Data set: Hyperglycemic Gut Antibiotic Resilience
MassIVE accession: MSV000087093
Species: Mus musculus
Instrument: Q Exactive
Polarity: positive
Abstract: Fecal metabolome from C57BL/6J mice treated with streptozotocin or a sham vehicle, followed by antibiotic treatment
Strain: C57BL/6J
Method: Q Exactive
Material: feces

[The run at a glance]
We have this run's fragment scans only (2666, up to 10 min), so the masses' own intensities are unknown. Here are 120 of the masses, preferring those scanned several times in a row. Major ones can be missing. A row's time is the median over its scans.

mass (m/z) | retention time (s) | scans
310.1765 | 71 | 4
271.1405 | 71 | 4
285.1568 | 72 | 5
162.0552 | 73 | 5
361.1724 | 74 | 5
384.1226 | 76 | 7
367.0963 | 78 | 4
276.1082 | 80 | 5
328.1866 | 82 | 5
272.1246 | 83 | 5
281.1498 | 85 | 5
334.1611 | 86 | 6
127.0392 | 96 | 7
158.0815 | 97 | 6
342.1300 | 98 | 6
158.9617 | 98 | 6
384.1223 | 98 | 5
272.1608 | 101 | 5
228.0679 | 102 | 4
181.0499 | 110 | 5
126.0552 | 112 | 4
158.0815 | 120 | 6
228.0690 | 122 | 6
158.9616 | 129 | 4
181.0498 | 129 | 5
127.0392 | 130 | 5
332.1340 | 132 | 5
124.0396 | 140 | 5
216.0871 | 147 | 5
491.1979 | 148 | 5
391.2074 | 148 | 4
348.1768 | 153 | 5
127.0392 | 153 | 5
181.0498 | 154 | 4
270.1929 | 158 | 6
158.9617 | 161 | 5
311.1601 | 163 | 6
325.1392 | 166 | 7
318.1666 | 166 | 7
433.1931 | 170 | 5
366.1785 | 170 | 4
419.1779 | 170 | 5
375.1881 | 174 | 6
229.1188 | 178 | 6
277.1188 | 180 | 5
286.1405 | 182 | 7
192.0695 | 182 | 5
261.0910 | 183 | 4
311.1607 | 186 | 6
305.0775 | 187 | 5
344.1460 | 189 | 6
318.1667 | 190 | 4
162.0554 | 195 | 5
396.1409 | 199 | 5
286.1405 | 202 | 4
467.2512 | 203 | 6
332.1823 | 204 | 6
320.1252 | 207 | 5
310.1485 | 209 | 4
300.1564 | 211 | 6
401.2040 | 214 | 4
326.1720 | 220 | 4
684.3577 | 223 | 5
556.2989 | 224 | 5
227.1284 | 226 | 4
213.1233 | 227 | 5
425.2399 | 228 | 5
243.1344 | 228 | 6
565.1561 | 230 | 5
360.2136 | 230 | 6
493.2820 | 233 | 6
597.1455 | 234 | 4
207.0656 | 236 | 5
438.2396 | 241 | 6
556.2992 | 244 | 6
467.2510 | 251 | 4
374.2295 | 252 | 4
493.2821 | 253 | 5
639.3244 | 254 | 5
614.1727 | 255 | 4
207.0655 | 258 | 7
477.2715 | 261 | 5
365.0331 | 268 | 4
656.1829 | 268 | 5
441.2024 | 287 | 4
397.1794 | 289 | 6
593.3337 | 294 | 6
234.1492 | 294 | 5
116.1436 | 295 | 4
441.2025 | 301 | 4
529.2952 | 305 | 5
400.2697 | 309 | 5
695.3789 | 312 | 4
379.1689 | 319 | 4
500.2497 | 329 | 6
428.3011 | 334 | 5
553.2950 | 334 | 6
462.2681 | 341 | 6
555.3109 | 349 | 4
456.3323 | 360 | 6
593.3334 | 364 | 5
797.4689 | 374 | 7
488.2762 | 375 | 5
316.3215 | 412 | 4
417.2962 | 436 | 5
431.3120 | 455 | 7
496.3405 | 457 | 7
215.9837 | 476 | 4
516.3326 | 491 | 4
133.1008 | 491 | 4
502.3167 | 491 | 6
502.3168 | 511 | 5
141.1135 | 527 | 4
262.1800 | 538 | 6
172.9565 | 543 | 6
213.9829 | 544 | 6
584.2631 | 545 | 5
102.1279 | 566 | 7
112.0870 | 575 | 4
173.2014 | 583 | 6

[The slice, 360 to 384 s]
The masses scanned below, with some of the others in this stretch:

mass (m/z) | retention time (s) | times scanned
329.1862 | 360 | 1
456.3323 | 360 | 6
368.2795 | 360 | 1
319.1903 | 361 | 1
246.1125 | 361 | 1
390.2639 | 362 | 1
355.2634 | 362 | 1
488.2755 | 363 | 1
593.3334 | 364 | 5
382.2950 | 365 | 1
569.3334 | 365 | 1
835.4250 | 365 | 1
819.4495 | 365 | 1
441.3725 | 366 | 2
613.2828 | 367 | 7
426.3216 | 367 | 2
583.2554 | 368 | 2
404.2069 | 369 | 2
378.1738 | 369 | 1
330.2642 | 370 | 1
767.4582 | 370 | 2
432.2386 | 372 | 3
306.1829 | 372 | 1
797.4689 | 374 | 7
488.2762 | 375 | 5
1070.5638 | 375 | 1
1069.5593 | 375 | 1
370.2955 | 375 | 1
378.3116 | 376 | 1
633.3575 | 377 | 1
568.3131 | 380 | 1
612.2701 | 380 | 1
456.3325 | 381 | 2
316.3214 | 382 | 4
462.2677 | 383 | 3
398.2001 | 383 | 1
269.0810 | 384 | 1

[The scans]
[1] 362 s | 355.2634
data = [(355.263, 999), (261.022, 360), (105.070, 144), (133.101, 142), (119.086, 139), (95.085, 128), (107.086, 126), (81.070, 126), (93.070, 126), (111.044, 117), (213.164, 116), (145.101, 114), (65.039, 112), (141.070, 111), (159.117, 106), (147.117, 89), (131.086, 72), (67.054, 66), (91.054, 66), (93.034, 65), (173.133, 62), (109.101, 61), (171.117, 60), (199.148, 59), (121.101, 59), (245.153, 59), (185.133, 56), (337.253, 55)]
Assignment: The ion is C24H35O2+. Class: Steroids and steroid derivatives. May be an in-source fragment.
Assigned peaks: 355.263: C24H35O2+ precursor | 337.253: C24H33O+ | 245.153: C16H21O2+ | 213.164: C16H21+ | 199.148: C15H19+ | 185.133: C14H17+ | 173.133: C13H17+ | 171.117: C13H15+ | 159.117: C12H15+ | 147.117: C11H15+ | 145.101: C11H13+ | 141.070: C11H9+ | 133.101: C10H13+ | 131.086: C10H11+ | 121.101: C9H13+ | 119.086: C9H11+ | 111.044: C6H7O2+ | 109.101: C8H13+ | 107.086: C8H11+ | 105.070: C8H9+ | 95.085: C7H11+ | 93.070: C7H9+ | 93.034: C6H5O+ | 91.054: C7H7+ | 81.070: C6H9+ | 67.054: C5H7+ | 65.039: C5H5+

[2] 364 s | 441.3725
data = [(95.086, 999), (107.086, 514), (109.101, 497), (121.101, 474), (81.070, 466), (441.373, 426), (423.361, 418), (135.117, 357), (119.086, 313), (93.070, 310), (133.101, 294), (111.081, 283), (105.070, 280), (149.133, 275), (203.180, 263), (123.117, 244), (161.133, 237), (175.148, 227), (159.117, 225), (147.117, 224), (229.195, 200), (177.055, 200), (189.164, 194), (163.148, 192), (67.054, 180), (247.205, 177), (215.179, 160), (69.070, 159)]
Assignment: The ion is C30H49O2+. Class: Prenol lipids.
Assigned peaks: 441.373: C30H49O2+ precursor | 423.361: C30H47O+ | 247.205: C17H27O+ | 229.195: C17H25+ | 215.179: C16H23+ | 203.180: C15H23+ | 189.164: C14H21+ | 175.148: C13H19+ | 163.148: C12H19+ | 161.133: C12H17+ | 159.117: C12H15+ | 149.133: C11H17+ | 147.117: C11H15+ | 135.117: C10H15+ | 133.101: C10H13+ | 123.117: C9H15+ | 121.101: C9H13+ | 119.086: C9H11+ | 111.081: C7H11O+ | 109.101: C8H13+ | 107.086: C8H11+ | 105.070: C8H9+ | 95.086: C7H11+ | 93.070: C7H9+ | 81.070: C6H9+ | 69.070: C5H9+ | 67.054: C5H7+

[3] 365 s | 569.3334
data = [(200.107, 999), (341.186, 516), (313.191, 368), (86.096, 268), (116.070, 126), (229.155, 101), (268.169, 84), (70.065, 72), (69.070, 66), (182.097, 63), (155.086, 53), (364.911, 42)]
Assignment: Small ions: 155.086 C12H11+, 116.070 C5H10NO2+, 86.096 C5H12N+, 70.065 C4H8N+, 69.070 C5H9+. Formula candidates: C31H45N4O6+, score 0.11. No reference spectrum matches.

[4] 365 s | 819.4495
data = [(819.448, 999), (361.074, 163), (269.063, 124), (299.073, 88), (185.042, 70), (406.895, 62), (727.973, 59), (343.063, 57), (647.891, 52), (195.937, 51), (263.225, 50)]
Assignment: Ion C42H68NaO14+, likely [M+Na]+ of C42H68O14; structure open.
Assigned peaks: 819.448: C42H68NaO14+ precursor | 361.074: C12H18NaO11+ | 343.063: C12H16NaO10+ | 299.073: C11H16NaO8+ | 269.063: C10H14NaO7+ | 185.042: C6H10NaO5+
Structure candidates for C42H68O14 [M+Na]+, most likely first: Soyasaponin III, CC1(C)CC(O)C2(C)CCC3(C)C(=CCC4C5(C)CCC(OC6OC(C(=O)O)C(O)C(O)C6OC6OC(CO)C(O)C(O)C6O)C(C)(CO)C5CCC43C)C2C1 (46%) | CC1(C)CC2C3=CCC4C5(C)CCC(OC6OC(C(=O)O)C(O)C(O)C6OC6OC(CO)C(O)C(O)C6O)C(C)(CO)C5CCC4(C)C3(C)CCC2(C)CC1O (9%) | CC1(C)CCC2(CO)C(O)CC3(C)C(=CCC4C5(C)CCC(OC6OC(C(=O)O)C(O)C(O)C6OC6OC(CO)C(O)C(O)C6O)C(C)(C)C5CCC43C)C2C1 (3%) | none of these (42%)

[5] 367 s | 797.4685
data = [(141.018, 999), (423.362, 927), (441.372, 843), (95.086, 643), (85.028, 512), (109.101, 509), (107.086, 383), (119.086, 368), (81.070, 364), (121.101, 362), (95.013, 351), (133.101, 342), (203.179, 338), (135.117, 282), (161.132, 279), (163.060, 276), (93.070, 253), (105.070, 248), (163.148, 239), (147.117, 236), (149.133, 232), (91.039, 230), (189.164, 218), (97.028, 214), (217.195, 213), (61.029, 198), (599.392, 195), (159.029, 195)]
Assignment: Tentatively Soyasaponin III, CC1(C)CC(O)C2(C)CCC3(C)C(=CCC4C5(C)CCC(OC6OC(C(=O)O)C(O)C(O)C6OC6OC(CO)C(O)C(O)C6O)C(C)(CO)C5CCC43C)C2C1 or a related isomer (C42H68O14, [M+H]+).
Assigned peaks: 599.392: C36H55O7+ | 441.372: C30H49O2+ | 423.362: C30H47O+ | 217.195: C16H25+ | 203.179: C15H23+ | 189.164: C14H21+ | 163.148: C12H19+ | 163.060: C6H11O5+ | 161.132: C12H17+ | 159.029: C6H7O5+ | 149.133: C11H17+ | 147.117: C11H15+ | 141.018: C6H5O4+ | 135.117: C10H15+ | 133.101: C10H13+ | 121.101: C9H13+ | 119.086: C9H11+ | 109.101: C8H13+ | 107.086: C8H11+ | 105.070: C8H9+ | 97.028: C5H5O2+ | 95.086: C7H11+ | 95.013: C5H3O2+ | 93.070: C7H9+ | 91.039: C3H7O3+ | 85.028: C4H5O2+ | 81.070: C6H9+ | 61.029: C2H5O2+
Structure candidates for C42H68O14 [M+H]+, most likely first: Soyasaponin III, CC1(C)CC(O)C2(C)CCC3(C)C(=CCC4C5(C)CCC(OC6OC(C(=O)O)C(O)C(O)C6OC6OC(CO)C(O)C(O)C6O)C(C)(CO)C5CCC43C)C2C1 (29%) | none of these (71%)

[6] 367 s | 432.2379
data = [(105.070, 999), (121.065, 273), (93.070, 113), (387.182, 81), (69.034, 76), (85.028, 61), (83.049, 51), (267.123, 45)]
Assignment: Tentative composition C24H34NO6+.
Assigned peaks: 387.182: C22H27O6+ | 267.123: C14H19O5+ | 121.065: C8H9O+ | 105.070: C8H9+ | 93.070: C7H9+ | 85.028: C4H5O2+ | 83.049: C5H7O+ | 69.034: C4H5O+

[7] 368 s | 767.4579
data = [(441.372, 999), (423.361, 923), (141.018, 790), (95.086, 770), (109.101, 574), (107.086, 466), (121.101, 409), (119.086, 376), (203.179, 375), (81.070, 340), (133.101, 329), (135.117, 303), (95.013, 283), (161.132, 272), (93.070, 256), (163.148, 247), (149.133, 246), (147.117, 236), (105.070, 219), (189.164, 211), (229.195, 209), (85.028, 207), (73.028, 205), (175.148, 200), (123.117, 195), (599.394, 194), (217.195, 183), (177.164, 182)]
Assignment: [M+H]+ of C41H66O13; probably Soyasaponin IV, CC1(C)CC(O)C2(C)CCC3(C)C(=CCC4C5(C)CCC(OC6OC(C(=O)O)C(O)C(O)C6OC6OCC(O)C(O)C6O)C(C)(CO)C5CCC43C)C2C1 or a near isomer. Class: Prenol lipids.
Assigned peaks: 599.394: C36H55O7+ | 441.372: C30H49O2+ | 423.361: C30H47O+ | 229.195: C17H25+ | 217.195: C16H25+ | 203.179: C15H23+ | 189.164: C14H21+ | 177.164: C13H21+ | 175.148: C13H19+ | 163.148: C12H19+ | 161.132: C12H17+ | 149.133: C11H17+ | 147.117: C11H15+ | 141.018: C6H5O4+ | 135.117: C10H15+ | 133.101: C10H13+ | 123.117: C9H15+ | 121.101: C9H13+ | 119.086: C9H11+ | 109.101: C8H13+ | 107.086: C8H11+ | 105.070: C8H9+ | 95.086: C7H11+ | 95.013: C5H3O2+ | 93.070: C7H9+ | 85.028: C4H5O2+ | 81.070: C6H9+ | 73.028: C3H5O2+
Structure candidates for C41H66O13 [M+H]+, most likely first: Soyasaponin IV, CC1(C)CC(O)C2(C)CCC3(C)C(=CCC4C5(C)CCC(OC6OC(C(=O)O)C(O)C(O)C6OC6OCC(O)C(O)C6O)C(C)(CO)C5CCC43C)C2C1 (18%) | none of these (82%)

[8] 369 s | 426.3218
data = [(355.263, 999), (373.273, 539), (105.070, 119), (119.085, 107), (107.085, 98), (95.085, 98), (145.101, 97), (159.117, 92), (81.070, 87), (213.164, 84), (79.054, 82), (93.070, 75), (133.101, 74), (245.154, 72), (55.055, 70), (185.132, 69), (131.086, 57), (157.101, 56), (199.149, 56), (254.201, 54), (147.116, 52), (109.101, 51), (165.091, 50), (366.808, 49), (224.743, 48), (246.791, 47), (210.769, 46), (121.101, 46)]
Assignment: Putatively cholic acid (C24H40O5, [M+NH4]+): CC(CCC(=O)O)C1CCC2C3C(O)CC4CC(O)CCC4(C)C3CC(O)C12C No standard was run, so an isomer is possible. (Lipids and lipid-like molecules > Steroids and steroid derivatives).
Assigned peaks: 373.273: C24H37O3+ | 355.263: C24H35O2+ | 213.164: C16H21+ | 199.149: C15H19+ | 185.132: C14H17+ | 159.117: C12H15+ | 157.101: C12H13+ | 147.116: C11H15+ | 145.101: C11H13+ | 133.101: C10H13+ | 131.086: C10H11+ | 121.101: C9H13+ | 119.085: C9H11+ | 109.101: C8H13+ | 107.085: C8H11+ | 105.070: C8H9+ | 95.085: C7H11+ | 93.070: C7H9+ | 81.070: C6H9+ | 79.054: C6H7+ | 55.055: C4H7+

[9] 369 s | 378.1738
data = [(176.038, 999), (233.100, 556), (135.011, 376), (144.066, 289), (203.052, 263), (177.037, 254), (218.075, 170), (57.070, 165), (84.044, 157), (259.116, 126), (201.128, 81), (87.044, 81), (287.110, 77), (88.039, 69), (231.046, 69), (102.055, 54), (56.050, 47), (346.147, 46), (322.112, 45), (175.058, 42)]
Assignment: Ion C20H28NO4S+, likely [M+H]+ of C20H27NO4S; structure open.
Assigned peaks: 346.147: C19H24NO3S+ | 322.112: C16H20NO4S+ | 287.110: C17H19O2S+ | 259.116: C16H19OS+ | 233.100: C14H17OS+ | 218.075: C13H14OS+• | 203.052: C12H11OS+ | 201.128: C14H17O+ | 177.037: C10H9OS+ | 176.038: C6H10NO3S+ | 175.058: C11H11S+ | 144.066: C6H10NO3+ | 135.011: C4H7O3S+ | 102.055: C4H8NO2+ | 88.039: C3H6NO2+ | 87.044: C4H7O2+ | 84.044: C4H6NO+ | 57.070: C4H9+ | 56.050: C3H6N+

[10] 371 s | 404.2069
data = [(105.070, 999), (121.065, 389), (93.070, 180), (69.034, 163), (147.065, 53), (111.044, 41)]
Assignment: Ion C22H30NO6+, likely [M+NH4]+ of C22H26O6; structure open.
Assigned peaks: 147.065: C6H11O4+ | 121.065: C8H9O+ | 111.044: C6H7O2+ | 105.070: C8H9+ | 93.070: C7H9+ | 69.034: C4H5O+
Structure candidates for C22H26O6 [M+NH4]+, most likely first: Cc1ccc(C2OC3COC(c4ccc(C)cc4)OC3C(C(O)CO)O2)cc1 (47%) | Cc1ccc(C2OCC(C(O)C(O)C3COC(c4ccc(C)cc4)O3)O2)cc1 (9%) | Cc1ccccc1C1OC2COC(c3ccccc3C)OC2C(C(O)CO)O1 (4%) | Cc1ccc(C2OCC(C3OC(c4ccc(C)cc4)OC3C(O)CO)O2)cc1 (3%) | none of these (37%)

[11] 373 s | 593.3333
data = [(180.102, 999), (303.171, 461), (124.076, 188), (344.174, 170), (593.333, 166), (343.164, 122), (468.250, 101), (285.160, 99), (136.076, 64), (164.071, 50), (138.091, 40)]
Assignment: Likely Urobilinogen, CCC1=C(C)C(Cc2[nH]c(Cc3[nH]c(CC4NC(=O)C(C)=C4CC)c(C)c3CCC(=O)O)c(CCC(=O)O)c2C)NC1=O (C33H44N4O6, [M+H]+). Class: Tetrapyrroles and derivatives.
Assigned peaks: 593.333: C33H45N4O6+ precursor | 468.250: C26H34N3O5+ | 344.174: C19H24N2O4+• | 343.164: C19H23N2O4+ | 303.171: C17H23N2O3+ | 285.160: C17H21N2O2+ | 180.102: C10H14NO2+ | 164.071: C9H10NO2+ | 138.091: C8H12NO+ | 136.076: C8H10NO+ | 124.076: C7H10NO+
Structure candidates for C33H44N4O6 [M+H]+, most likely first: Urobilinogen, CCC1=C(C)C(Cc2[nH]c(Cc3[nH]c(CC4NC(=O)C(C)=C4CC)c(C)c3CCC(=O)O)c(CCC(=O)O)c2C)NC1=O (71%) | CCC1=C(C)C(Cc2[nH]c(Cc3[nH]c(CC4NC(=O)C(CC)=C4C)c(C)c3CCC(=O)O)c(CCC(=O)O)c2C)NC1=O (6%) | none of these (23%)

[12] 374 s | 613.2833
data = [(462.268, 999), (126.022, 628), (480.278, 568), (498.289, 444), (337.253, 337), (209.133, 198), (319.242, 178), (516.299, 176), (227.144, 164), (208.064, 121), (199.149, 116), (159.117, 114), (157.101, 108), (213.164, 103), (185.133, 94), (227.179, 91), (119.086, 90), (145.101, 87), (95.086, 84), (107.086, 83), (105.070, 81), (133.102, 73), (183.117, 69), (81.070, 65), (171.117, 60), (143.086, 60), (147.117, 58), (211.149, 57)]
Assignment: The ion is C26H49N2O10S2+. Class: Steroids and steroid derivatives.
Assigned peaks: 516.299: C26H46NO7S+ | 227.179: C17H23+ | 227.144: C16H19O+ | 213.164: C16H21+ | 211.149: C16H19+ | 208.064: C7H14NO4S+ | 199.149: C15H19+ | 185.133: C14H17+ | 183.117: C14H15+ | 171.117: C13H15+ | 159.117: C12H15+ | 157.101: C12H13+ | 147.117: C11H15+ | 145.101: C11H13+ | 143.086: C11H11+ | 133.102: C10H13+ | 126.022: C2H8NO3S+ | 119.086: C9H11+ | 107.086: C8H11+ | 105.070: C8H9+ | 95.086: C7H11+ | 81.070: C6H9+

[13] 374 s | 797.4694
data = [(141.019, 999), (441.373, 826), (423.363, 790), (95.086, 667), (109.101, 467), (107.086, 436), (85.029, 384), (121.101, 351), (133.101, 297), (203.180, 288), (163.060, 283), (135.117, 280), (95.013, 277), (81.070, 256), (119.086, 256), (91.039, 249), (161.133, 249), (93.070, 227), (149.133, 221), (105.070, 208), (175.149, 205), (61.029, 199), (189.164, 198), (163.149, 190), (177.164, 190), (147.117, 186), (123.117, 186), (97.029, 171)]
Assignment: Tentatively Soyasaponin III, CC1(C)CC(O)C2(C)CCC3(C)C(=CCC4C5(C)CCC(OC6OC(C(=O)O)C(O)C(O)C6OC6OC(CO)C(O)C(O)C6O)C(C)(CO)C5CCC43C)C2C1 or a related isomer (C42H68O14, [M+H]+).
Assigned peaks: 441.373: C30H49O2+ | 423.363: C30H47O+ | 203.180: C15H23+ | 189.164: C14H21+ | 177.164: C13H21+ | 175.149: C13H19+ | 163.149: C12H19+ | 163.060: C6H11O5+ | 161.133: C12H17+ | 149.133: C11H17+ | 147.117: C11H15+ | 141.019: C6H5O4+ | 135.117: C10H15+ | 133.101: C10H13+ | 123.117: C9H15+ | 121.101: C9H13+ | 119.086: C9H11+ | 109.101: C8H13+ | 107.086: C8H11+ | 105.070: C8H9+ | 97.029: C5H5O2+ | 95.086: C7H11+ | 95.013: C5H3O2+ | 93.070: C7H9+ | 91.039: C3H7O3+ | 85.029: C4H5O2+ | 81.070: C6H9+ | 61.029: C2H5O2+
Structure candidates for C42H68O14 [M+H]+, most likely first: Soyasaponin III, CC1(C)CC(O)C2(C)CCC3(C)C(=CCC4C5(C)CCC(OC6OC(C(=O)O)C(O)C(O)C6OC6OC(CO)C(O)C(O)C6O)C(C)(CO)C5CCC43C)C2C1 (29%) | none of these (71%)

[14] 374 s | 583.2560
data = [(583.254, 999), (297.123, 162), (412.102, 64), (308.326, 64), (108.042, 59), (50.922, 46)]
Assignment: Ion C33H35N4O6+, likely [M+H]+ of C33H34N4O6; structure open.
Assigned peaks: 583.254: C33H35N4O6+ precursor | 297.123: C17H17N2O3+
Structure candidates for C33H34N4O6 [M+H]+, most likely first: COc1nc2ccccc2c(Oc2ccc(NC(=O)C3(C(=O)Nc4cccc(CN5CCOCC5)c4)CC3)cc2)c1OC (26%) | none of these (74%)

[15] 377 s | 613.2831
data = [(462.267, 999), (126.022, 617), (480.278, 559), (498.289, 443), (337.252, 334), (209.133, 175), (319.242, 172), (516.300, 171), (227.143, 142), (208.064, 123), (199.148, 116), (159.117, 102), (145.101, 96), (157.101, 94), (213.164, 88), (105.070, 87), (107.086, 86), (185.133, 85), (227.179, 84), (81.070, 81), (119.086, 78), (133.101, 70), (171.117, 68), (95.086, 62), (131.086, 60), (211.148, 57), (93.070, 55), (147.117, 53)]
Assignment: The ion is C26H49N2O10S2+.

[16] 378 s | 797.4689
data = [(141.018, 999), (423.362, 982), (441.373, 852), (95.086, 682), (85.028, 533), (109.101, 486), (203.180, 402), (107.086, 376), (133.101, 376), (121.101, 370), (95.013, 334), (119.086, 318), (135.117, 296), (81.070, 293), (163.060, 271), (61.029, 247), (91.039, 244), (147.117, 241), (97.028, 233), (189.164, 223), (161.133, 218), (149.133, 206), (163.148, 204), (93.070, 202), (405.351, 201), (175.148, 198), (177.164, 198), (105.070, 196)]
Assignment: Tentatively Soyasaponin III, CC1(C)CC(O)C2(C)CCC3(C)C(=CCC4C5(C)CCC(OC6OC(C(=O)O)C(O)C(O)C6OC6OC(CO)C(O)C(O)C6O)C(C)(CO)C5CCC43C)C2C1 or a related isomer (C42H68O14, [M+H]+).
Assigned peaks: 441.373: C30H49O2+ | 423.362: C30H47O+ | 405.351: C30H45+ | 203.180: C15H23+ | 189.164: C14H21+ | 177.164: C13H21+ | 175.148: C13H19+ | 163.148: C12H19+ | 163.060: C6H11O5+ | 161.133: C12H17+ | 149.133: C11H17+ | 147.117: C11H15+ | 141.018: C6H5O4+ | 135.117: C10H15+ | 133.101: C10H13+ | 121.101: C9H13+ | 119.086: C9H11+ | 109.101: C8H13+ | 107.086: C8H11+ | 105.070: C8H9+ | 97.028: C5H5O2+ | 95.086: C7H11+ | 95.013: C5H3O2+ | 93.070: C7H9+ | 91.039: C3H7O3+ | 85.028: C4H5O2+ | 81.070: C6H9+ | 61.029: C2H5O2+
Structure candidates for C42H68O14 [M+H]+, most likely first: Soyasaponin III, CC1(C)CC(O)C2(C)CCC3(C)C(=CCC4C5(C)CCC(OC6OC(C(=O)O)C(O)C(O)C6OC6OC(CO)C(O)C(O)C6O)C(C)(CO)C5CCC43C)C2C1 (29%) | none of these (71%)

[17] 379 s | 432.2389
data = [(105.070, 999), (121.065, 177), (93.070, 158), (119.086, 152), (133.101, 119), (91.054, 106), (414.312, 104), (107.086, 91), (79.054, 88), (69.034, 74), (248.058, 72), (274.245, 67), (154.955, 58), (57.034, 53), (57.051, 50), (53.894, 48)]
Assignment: Tentative composition C24H34NO6+.
Assigned peaks: 133.101: C10H13+ | 121.065: C8H9O+ | 119.086: C9H11+ | 107.086: C8H11+ | 105.070: C8H9+ | 93.070: C7H9+ | 91.054: C7H7+ | 79.054: C6H7+ | 69.034: C4H5O+ | 57.034: C3H5O+

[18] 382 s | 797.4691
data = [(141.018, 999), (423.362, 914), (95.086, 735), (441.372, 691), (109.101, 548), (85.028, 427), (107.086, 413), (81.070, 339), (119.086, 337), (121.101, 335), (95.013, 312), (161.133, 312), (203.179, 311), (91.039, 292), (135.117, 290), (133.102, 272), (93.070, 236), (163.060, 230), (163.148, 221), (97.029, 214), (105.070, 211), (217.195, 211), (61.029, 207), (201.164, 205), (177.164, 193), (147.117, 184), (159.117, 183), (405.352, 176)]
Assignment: Tentatively Soyasaponin III, CC1(C)CC(O)C2(C)CCC3(C)C(=CCC4C5(C)CCC(OC6OC(C(=O)O)C(O)C(O)C6OC6OC(CO)C(O)C(O)C6O)C(C)(CO)C5CCC43C)C2C1 or a related isomer (C42H68O14, [M+H]+).
Assigned peaks: 441.372: C30H49O2+ | 423.362: C30H47O+ | 405.352: C30H45+ | 217.195: C16H25+ | 203.179: C15H23+ | 201.164: C15H21+ | 177.164: C13H21+ | 163.148: C12H19+ | 163.060: C6H11O5+ | 161.133: C12H17+ | 159.117: C12H15+ | 147.117: C11H15+ | 141.018: C6H5O4+ | 135.117: C10H15+ | 133.102: C10H13+ | 121.101: C9H13+ | 119.086: C9H11+ | 109.101: C8H13+ | 107.086: C8H11+ | 105.070: C8H9+ | 97.029: C5H5O2+ | 95.086: C7H11+ | 95.013: C5H3O2+ | 93.070: C7H9+ | 91.039: C3H7O3+ | 85.028: C4H5O2+ | 81.070: C6H9+ | 61.029: C2H5O2+
Structure candidates for C42H68O14 [M+H]+, most likely first: Soyasaponin III, CC1(C)CC(O)C2(C)CCC3(C)C(=CCC4C5(C)CCC(OC6OC(C(=O)O)C(O)C(O)C6OC6OC(CO)C(O)C(O)C6O)C(C)(CO)C5CCC43C)C2C1 (29%) | none of these (71%)

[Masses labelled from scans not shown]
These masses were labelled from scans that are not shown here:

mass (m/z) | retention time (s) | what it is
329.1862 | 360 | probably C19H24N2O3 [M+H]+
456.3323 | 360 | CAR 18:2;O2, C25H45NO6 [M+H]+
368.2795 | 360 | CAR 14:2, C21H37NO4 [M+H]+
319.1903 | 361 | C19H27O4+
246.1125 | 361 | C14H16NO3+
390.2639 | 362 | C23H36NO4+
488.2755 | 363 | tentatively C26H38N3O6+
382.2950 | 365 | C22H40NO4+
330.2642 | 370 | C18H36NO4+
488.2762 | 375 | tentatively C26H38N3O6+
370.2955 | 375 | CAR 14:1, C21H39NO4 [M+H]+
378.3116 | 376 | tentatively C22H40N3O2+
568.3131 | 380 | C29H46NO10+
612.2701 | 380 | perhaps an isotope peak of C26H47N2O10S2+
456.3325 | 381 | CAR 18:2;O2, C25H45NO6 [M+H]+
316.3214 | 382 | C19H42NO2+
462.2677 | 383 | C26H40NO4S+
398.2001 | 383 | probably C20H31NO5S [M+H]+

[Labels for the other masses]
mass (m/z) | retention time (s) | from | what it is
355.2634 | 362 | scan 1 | C24H35O2+
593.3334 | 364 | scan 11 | likely Urobilinogen, C33H44N4O6 [M+H]+
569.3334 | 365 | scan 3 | not assigned
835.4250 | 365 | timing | probably [M+K]+ of the molecule that gives 819.4495 (C42H68O14)
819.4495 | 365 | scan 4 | probably C42H68O14 [M+Na]+
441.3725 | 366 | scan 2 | C30H49O2+
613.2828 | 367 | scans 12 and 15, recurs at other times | C26H49N2O10S2+ (perhaps background, or a peak's tail)
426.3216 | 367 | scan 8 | putatively cholic acid, C24H40O5 [M+NH4]+
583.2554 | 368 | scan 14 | probably C33H34N4O6 [M+H]+
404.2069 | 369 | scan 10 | probably C22H26O6 [M+NH4]+
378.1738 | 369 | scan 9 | probably C20H27NO4S [M+H]+
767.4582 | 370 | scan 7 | likely Soyasaponin IV or an isomer, C41H66O13 [M+H]+
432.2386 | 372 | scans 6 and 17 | tentatively C24H34NO6+
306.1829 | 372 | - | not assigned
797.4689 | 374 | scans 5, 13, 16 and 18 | tentatively Soyasaponin III or an isomer, C42H68O14 [M+H]+
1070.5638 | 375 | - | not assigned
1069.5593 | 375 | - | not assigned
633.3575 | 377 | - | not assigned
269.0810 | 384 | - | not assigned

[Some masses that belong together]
- At 365 s, 2 masses probably come from one molecule, C42H68O14: 819.4495 [M+Na]+ and 835.4250 [M+K]+.